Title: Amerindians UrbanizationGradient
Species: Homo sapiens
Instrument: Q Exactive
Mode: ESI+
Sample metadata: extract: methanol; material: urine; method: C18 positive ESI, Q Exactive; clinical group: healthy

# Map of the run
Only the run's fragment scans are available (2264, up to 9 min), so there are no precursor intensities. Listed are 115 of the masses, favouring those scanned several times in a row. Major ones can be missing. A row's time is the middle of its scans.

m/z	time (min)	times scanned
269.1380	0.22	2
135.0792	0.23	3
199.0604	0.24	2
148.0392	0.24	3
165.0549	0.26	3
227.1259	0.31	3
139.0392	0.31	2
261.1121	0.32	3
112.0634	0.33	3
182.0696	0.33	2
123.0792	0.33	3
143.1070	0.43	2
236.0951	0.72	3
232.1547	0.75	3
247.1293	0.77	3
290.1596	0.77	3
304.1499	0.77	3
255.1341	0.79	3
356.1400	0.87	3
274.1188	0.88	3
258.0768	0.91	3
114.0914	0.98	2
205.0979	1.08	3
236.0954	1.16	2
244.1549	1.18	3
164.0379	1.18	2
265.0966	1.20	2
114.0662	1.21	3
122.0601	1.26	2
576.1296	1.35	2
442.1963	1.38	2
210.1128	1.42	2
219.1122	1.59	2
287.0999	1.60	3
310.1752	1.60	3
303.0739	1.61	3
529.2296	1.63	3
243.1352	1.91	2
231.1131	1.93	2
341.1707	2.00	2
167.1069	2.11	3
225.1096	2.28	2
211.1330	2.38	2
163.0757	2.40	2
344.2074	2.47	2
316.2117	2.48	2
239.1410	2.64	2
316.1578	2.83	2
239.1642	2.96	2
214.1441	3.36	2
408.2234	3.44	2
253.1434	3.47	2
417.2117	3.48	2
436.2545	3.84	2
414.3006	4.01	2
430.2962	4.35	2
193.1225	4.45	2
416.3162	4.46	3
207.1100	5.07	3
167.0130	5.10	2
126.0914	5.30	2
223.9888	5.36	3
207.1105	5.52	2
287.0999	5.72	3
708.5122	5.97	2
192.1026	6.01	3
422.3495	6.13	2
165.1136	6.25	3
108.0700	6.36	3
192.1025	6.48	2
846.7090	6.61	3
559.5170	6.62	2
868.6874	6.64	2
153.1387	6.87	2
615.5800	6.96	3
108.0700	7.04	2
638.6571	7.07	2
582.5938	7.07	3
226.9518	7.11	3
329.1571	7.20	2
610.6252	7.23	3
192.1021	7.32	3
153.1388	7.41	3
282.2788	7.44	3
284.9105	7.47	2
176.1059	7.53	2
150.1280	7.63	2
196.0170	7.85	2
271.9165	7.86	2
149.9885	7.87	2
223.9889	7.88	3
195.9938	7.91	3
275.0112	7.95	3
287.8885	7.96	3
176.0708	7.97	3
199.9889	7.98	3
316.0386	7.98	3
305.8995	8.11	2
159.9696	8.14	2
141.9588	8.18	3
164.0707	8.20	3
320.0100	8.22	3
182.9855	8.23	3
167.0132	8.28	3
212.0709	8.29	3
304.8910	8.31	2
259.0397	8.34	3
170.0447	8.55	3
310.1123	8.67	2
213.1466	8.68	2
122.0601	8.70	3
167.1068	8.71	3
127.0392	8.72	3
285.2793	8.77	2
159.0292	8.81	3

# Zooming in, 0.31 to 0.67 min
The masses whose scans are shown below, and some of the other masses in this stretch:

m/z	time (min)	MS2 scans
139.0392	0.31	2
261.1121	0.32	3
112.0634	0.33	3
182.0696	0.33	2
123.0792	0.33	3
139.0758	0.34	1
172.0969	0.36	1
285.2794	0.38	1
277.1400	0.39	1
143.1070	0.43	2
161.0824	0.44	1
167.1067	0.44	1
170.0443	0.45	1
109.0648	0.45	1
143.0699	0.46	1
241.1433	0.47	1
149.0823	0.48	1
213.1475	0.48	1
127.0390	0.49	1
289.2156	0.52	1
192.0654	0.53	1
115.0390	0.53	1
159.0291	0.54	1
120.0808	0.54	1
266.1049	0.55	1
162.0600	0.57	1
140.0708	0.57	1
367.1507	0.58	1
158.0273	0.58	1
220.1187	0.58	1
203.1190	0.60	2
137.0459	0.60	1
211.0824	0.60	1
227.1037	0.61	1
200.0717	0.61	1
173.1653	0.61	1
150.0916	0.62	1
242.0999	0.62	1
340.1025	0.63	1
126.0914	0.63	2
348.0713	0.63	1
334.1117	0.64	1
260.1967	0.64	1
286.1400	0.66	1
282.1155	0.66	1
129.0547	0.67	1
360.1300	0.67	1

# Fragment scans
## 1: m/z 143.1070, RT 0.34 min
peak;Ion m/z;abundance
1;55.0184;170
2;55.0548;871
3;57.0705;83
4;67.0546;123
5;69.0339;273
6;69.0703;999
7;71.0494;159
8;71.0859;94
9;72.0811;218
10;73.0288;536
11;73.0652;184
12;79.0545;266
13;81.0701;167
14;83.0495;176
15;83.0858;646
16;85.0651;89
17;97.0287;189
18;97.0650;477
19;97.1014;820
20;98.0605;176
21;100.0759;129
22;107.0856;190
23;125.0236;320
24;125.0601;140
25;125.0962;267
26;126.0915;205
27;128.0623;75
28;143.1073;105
Precursor loses H2O to 125.0962, CH2O2 to 97.1014, C2H6O to 97.0650, C2H4O2 to 83.0858. Assigned ions: 97.1014 C7H13+, 69.0703 C5H9+, 55.0548 C4H7+. Ion C8H15O2+, likely [M+H]+ of C8H14O2; structure open. Estimated probability 0.79.

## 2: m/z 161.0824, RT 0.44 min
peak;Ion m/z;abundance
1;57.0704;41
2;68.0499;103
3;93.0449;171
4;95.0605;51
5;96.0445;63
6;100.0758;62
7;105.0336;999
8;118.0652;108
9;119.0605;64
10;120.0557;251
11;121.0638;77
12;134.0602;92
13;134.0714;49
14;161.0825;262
Peaks explained: 120.0557 C6H6N3+, 93.0449 C5H5N2+. Ion C8H9N4+, likely [M+H]+ of C8H8N4; structure open.

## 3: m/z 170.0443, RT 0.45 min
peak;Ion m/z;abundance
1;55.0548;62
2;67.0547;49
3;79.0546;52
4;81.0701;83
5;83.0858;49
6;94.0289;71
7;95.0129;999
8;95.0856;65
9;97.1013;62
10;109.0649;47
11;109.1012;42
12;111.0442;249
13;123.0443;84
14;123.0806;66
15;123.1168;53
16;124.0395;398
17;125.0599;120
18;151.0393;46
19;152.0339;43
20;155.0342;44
Precursor loses CH2O2 to 124.0395, C2H5NO2 to 95.0129. Fragments: 124.0395 C6H6NO2+, 111.0442 C6H7O2+, 95.0129 C5H3O2+. Likely N-(2-furoyl)glycine, O=C(O)CNC(=O)c1ccco1 or a close isomer (C7H7NO4, [M+H]+). Estimated probability 0.78.
Structure candidates for C7H7NO4 [M+H]+, most likely first:
- N-(2-furoyl)glycine, O=C(O)CNC(=O)c1ccco1 (41%)
- not listed (59%)

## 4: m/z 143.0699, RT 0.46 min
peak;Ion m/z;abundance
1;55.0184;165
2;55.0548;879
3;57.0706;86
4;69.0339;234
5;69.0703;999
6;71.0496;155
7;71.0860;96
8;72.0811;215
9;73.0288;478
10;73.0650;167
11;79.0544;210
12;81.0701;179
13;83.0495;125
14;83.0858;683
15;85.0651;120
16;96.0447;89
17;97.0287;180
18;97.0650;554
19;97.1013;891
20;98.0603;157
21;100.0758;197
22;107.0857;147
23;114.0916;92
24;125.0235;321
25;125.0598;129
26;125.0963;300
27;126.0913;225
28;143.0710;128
Precursor loses CH2O2 to 97.0650, C2H6O to 97.0287, CH2O2 + H2O to 79.0544, C2H2O3 to 69.0703. Assigned product ions: 69.0703 C5H9+, 55.0548 C4H7+. Ion C7H11O3+, likely [M+H]+ of C7H10O3; structure open. Estimated probability 0.72.

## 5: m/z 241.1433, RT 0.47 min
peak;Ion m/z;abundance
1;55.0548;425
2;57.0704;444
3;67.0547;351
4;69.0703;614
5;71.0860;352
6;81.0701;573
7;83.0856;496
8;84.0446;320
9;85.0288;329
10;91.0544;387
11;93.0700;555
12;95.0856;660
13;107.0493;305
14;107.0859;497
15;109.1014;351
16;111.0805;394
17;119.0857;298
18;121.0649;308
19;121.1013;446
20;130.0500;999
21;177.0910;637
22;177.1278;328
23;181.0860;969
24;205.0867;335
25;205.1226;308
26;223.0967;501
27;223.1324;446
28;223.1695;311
Precursor loses H2O to 223.1324, CH2O2 + H2O to 177.1278, C5H8O4 to 109.1014, C6H10O4 to 95.0856. Fragments: 181.0860 C10H13O3+, 177.0910 C11H13O2+, 95.0856 C7H11+, 93.0700 C7H9+, 81.0701 C6H9+, 69.0703 C5H9+. Ion C13H21O4+, likely [M+H]+ of C13H20O4; structure open. Estimated probability 0.77.

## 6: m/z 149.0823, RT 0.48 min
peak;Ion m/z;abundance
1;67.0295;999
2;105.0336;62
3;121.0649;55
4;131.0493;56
Ion formula probably C7H9N4+. Another ion of the same compound would help confirm this. Estimated probability 0.64.

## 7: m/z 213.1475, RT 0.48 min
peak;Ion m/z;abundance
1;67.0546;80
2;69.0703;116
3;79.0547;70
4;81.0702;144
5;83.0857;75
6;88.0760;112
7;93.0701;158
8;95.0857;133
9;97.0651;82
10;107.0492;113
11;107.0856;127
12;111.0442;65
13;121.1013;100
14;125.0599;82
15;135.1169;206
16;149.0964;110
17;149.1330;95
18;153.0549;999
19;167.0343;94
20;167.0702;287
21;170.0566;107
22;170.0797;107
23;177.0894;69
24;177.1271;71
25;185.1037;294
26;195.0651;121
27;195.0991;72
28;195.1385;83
Assigned product ions: 135.1169 C10H15+, 95.0857 C7H11+, 93.0701 C7H9+, 81.0702 C6H9+. Ion formula probably C12H21O3+. Some main peaks are unassigned, so the spectrum may be mixed.

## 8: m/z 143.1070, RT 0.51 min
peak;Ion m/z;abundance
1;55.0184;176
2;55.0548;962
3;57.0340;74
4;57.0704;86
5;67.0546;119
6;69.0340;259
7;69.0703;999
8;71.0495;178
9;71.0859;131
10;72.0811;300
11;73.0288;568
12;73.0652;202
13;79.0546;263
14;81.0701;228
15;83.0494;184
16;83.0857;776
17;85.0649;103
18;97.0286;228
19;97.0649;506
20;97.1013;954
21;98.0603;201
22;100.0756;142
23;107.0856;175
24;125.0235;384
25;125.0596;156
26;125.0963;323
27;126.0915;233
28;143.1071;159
Precursor loses H2O to 125.0963, CH2O2 to 97.1013, C2H6O to 97.0649, C2H4O2 to 83.0857. Assigned product ions: 97.1013 C7H13+, 83.0857 C6H11+, 69.0703 C5H9+, 55.0548 C4H7+. Ion C8H15O2+, likely [M+H]+ of C8H14O2; structure open. Estimated probability 0.79.

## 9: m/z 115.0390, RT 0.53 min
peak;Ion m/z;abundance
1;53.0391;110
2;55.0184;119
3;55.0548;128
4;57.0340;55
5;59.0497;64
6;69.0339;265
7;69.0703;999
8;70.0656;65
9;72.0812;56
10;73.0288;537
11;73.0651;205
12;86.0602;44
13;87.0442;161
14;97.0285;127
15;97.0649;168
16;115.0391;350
Precursor loses H2O to 97.0285, CO to 87.0442, C2H2O to 73.0288, CH2O2 to 69.0339. Peaks explained: 73.0288 C3H5O2+, 69.0339 C4H5O+. Ion C5H7O3+, likely [M+H]+ of C5H6O3; structure open. Estimated probability 0.96.
Structure candidates for C5H6O3 [M+H]+, most likely first:
- CC1=C(O)C(=O)CO1 (13%)
- 2,3,4-Pentanetrione, CC(=O)C(=O)C(C)=O (4%)
- not listed (83%)

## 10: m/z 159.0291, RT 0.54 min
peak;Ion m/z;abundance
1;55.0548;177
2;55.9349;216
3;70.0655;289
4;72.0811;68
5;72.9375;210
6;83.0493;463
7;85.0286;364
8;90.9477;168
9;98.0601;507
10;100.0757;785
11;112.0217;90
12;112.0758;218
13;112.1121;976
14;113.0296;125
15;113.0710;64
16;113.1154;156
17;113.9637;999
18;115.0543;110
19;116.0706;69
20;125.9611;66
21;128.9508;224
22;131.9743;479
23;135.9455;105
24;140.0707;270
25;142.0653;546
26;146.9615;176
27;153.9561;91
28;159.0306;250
Precursor loses C2H2O3 to 85.0286. By mass alone: 85.0286 C4H5O2+, 55.0548 C4H7+.

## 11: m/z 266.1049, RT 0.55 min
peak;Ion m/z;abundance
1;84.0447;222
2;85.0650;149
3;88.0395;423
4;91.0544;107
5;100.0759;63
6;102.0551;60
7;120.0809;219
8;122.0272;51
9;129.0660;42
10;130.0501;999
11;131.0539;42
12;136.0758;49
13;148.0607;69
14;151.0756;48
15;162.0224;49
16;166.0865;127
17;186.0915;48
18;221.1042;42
Assigned ions: 130.0501 C5H8NO3+, 120.0809 C8H10N+, 88.0395 C3H6NO2+, 84.0447 C4H6NO+. Ion C13H16NO5+, likely [M+H]+ of C13H15NO5; structure open. Estimated probability 0.73.

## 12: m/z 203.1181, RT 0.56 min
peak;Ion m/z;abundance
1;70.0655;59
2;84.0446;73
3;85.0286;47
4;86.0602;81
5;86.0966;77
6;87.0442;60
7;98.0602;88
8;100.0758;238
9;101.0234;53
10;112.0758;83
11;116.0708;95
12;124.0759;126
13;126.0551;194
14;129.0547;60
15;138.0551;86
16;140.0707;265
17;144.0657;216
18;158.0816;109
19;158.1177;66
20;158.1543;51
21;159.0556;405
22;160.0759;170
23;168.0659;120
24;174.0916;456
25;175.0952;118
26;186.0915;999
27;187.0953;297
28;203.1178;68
Precursor loses NH3 to 186.0915. Ion C12H15N2O+, likely [M+H]+ of C12H14N2O; structure open. This scan alone may not settle the call. Estimated probability 0.76.

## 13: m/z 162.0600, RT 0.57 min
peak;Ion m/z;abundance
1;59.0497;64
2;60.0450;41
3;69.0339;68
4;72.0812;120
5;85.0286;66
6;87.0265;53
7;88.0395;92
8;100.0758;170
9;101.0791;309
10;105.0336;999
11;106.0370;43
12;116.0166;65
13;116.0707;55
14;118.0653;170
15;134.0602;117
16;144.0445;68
By mass alone: 116.0707 C5H10NO2+, 88.0395 C3H6NO2+, 85.0286 C4H5O2+, 72.0812 C4H10N+, 59.0497 C3H7O+.

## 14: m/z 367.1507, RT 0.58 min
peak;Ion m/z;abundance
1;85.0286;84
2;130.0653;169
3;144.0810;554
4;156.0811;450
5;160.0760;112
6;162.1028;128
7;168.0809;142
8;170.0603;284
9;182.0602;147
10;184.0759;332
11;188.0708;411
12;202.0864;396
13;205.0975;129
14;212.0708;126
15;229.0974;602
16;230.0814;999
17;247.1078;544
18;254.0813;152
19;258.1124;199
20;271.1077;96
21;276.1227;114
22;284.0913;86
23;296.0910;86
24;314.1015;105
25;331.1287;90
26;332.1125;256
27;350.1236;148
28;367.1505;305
Precursor loses NH3 to 350.1236, H2O + NH3 to 332.1125, C6H10O5 to 205.0975. By mass alone: 156.0811 C11H10N+, 144.0810 C10H10N+, 130.0653 C9H8N+, 85.0286 C4H5O2+. Possible markers: 130.0653 (indole methylene). Formula candidates: C17H23N2O7+ 0.87. The first would be C17H22N2O7 as [M+H]+.

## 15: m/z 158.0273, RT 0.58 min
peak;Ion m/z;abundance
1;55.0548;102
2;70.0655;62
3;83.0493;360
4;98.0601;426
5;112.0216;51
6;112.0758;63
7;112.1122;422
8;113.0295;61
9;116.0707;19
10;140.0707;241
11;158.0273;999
Precursor loses CH2O2 to 112.0216. Ion formula probably C6H8NO2S+. This spectrum alone may not be enough to confirm it. Estimated probability 0.76.
Structure candidates for C6H7NO2S [M+H]+, most likely first:
- Cc1ncsc1CC(=O)O (16%)
- 2-(1-methylidene-1,3-thiazol-5-yl)acetic acid, C=S1C=NC=C1CC(=O)O (4%)
- not listed (80%)

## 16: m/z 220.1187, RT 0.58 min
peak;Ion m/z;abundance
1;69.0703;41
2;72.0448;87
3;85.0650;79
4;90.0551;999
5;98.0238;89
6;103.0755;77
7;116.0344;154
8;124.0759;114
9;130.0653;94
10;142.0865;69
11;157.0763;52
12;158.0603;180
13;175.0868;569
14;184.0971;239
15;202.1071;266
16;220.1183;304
Assigned product ions: 202.1071 C9H16NO4+, 184.0971 C9H14NO3+, 90.0551 C3H8NO2+. Best structure, with high confidence: pantothenic acid, CC(C)(CO)C(O)C(=O)NCCC(=O)O (C9H17NO5, [M+H]+). Estimated probability 0.95.
Structure candidates for C9H17NO5 [M+H]+, most likely first:
- pantothenic acid, CC(C)(CO)C(O)C(=O)NCCC(=O)O (95%)
- not listed (5%)

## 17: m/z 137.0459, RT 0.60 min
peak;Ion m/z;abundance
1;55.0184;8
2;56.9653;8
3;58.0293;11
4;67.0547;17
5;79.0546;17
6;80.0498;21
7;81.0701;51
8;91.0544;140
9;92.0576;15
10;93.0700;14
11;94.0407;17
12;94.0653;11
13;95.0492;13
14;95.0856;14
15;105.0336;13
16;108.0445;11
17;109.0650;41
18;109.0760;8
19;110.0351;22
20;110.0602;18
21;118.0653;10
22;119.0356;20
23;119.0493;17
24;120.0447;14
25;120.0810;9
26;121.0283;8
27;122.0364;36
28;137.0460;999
Precursor loses H2O to 119.0356, HCN to 110.0351, HNCO to 94.0407. Peaks explained: 119.0356 C5H3N4+, 110.0351 C4H4N3O+, 94.0407 C4H4N3+. Ion C5H5N4O+, likely [M+H]+ of C5H4N4O; structure open.

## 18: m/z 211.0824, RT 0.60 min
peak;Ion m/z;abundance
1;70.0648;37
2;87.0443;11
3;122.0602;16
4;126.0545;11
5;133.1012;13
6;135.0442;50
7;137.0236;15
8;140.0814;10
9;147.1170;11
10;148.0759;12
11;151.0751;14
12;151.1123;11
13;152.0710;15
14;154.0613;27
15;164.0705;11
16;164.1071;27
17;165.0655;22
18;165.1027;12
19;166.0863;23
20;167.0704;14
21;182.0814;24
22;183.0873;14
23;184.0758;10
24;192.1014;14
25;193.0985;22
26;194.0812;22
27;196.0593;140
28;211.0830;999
Peaks explained: 183.0873 C7H11N4O2+, 154.0613 C6H8N3O2+, 126.0545 C6H8NO2+, 122.0602 C7H8NO+, 87.0443 C4H7O2+, 70.0648 C4H8N+. Ion formula probably C8H11N4O3+. Estimated probability 0.66.

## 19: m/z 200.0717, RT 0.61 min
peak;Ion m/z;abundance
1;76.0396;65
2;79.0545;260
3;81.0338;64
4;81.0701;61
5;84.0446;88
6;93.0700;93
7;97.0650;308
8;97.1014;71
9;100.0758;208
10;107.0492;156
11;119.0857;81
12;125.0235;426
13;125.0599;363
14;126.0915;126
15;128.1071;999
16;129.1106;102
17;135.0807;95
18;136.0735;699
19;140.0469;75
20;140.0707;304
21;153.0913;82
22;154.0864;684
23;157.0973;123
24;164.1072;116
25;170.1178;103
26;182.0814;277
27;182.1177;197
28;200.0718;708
Ion C7H15NNaO2S+, likely [M+Na]+ of C7H15NO2S; structure open. Another ion of the same compound would help confirm this. Estimated probability 0.89.

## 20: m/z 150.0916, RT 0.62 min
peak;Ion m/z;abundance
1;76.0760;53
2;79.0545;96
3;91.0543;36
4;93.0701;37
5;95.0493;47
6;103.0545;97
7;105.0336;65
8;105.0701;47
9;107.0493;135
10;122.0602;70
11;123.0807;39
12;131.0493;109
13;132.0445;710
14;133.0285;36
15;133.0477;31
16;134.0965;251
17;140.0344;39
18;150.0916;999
Assigned ions: 107.0493 C7H7O+, 103.0545 C8H7+, 79.0545 C6H7+. The ion is C9H12NO+.

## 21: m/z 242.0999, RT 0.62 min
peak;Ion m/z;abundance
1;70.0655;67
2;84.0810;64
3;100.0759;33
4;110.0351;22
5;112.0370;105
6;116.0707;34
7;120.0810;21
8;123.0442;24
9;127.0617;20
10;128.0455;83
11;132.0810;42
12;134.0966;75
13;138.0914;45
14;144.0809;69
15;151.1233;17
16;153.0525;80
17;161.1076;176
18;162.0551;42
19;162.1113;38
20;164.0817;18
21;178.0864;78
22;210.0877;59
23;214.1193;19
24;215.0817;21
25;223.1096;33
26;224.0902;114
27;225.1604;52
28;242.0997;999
Comes out with scan 16, and the two masses fit one molecule, C9H17NO5, as [M+H]+ there and [M+Na]+ here. So this ion is probably C9H17NNaO5+.

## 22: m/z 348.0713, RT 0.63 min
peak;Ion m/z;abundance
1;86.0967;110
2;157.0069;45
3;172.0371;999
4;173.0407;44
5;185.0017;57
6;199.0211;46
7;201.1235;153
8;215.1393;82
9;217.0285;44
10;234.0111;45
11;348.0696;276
Ion C14H15NNaO8+, likely [M+Na]+ of C14H15NO8; structure open. Estimated probability 0.83.
Structure candidates for C14H15NO8 [M+Na]+, most likely first:
- Dihyroxy-1H-indole glucuronide I, O=C(O)C1OC(Oc2cc3[nH]ccc3cc2O)C(O)C(O)C1O (8%)
- O=C1Nc2ccccc2C1OC1OC(C(=O)O)C(O)C(O)C1O (in silico) (5%)
- not listed (87%)

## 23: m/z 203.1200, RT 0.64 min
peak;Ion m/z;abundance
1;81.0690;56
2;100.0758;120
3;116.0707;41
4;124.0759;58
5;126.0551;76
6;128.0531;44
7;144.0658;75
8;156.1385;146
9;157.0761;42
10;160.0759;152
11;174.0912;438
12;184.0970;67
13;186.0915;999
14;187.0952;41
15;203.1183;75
Fragment formulas: 186.0915 C12H12NO+, 174.0912 C11H12NO+, 160.0759 C10H10NO+, 100.0758 C5H10NO+. Ion C12H15N2O+, likely [M+H]+ of C12H14N2O; structure open. Estimated probability 0.81.

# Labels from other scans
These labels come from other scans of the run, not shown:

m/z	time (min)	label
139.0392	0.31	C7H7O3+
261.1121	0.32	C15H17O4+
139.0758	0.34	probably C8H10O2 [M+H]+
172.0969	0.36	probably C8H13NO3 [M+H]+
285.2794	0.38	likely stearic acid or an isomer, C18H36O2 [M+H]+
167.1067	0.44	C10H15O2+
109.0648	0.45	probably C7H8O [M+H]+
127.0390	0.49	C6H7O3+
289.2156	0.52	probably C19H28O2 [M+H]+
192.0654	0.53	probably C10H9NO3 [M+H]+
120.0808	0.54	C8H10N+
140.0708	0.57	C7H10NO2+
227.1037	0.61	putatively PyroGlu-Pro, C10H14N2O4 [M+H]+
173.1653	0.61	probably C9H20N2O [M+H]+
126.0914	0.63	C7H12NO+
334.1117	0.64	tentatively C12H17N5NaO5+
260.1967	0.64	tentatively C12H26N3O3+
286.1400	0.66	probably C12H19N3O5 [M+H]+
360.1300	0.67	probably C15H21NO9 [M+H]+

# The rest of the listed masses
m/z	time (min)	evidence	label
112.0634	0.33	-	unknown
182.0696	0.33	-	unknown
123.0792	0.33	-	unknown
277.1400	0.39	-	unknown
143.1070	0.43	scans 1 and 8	probably C8H14O2 [M+H]+
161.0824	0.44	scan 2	probably C8H8N4 [M+H]+
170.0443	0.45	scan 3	likely N-(2-furoyl)glycine or an isomer, C7H7NO4 [M+H]+
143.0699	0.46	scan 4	probably C7H10O3 [M+H]+
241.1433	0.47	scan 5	probably C13H20O4 [M+H]+
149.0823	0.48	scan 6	tentatively C7H9N4+
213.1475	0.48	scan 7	tentatively C12H21O3+ (the spectrum may be mixed)
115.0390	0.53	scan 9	probably C5H6O3 [M+H]+
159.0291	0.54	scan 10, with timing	probably [M+Na]+ of the molecule that gives 137.0459 (C5H4N4O)
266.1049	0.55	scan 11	probably C13H15NO5 [M+H]+
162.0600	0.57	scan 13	unknown
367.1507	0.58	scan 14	unknown
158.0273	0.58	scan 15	tentatively C6H8NO2S+
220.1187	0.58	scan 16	pantothenic acid, C9H17NO5 [M+H]+
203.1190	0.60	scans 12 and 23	probably C12H14N2O [M+H]+
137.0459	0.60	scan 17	probably C5H4N4O [M+H]+
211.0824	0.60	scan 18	tentatively C8H11N4O3+
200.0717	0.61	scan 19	probably C7H15NO2S [M+Na]+
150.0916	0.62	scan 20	probably C9H12NO+
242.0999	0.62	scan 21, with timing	probably [M+Na]+ of the molecule that gives 220.1187 (pantothenic acid)
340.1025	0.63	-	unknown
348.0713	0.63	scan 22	probably C14H15NO8 [M+Na]+
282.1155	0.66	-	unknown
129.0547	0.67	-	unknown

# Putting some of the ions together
- At 0.58 min, 2 masses probably come from one molecule, pantothenic acid (C9H17NO5): 220.1187 [M+H]+ and 242.0999 [M+Na]+.
- At 0.60 min, 2 masses probably come from one molecule, C5H4N4O: 137.0459 [M+H]+ and 159.0291 [M+Na]+.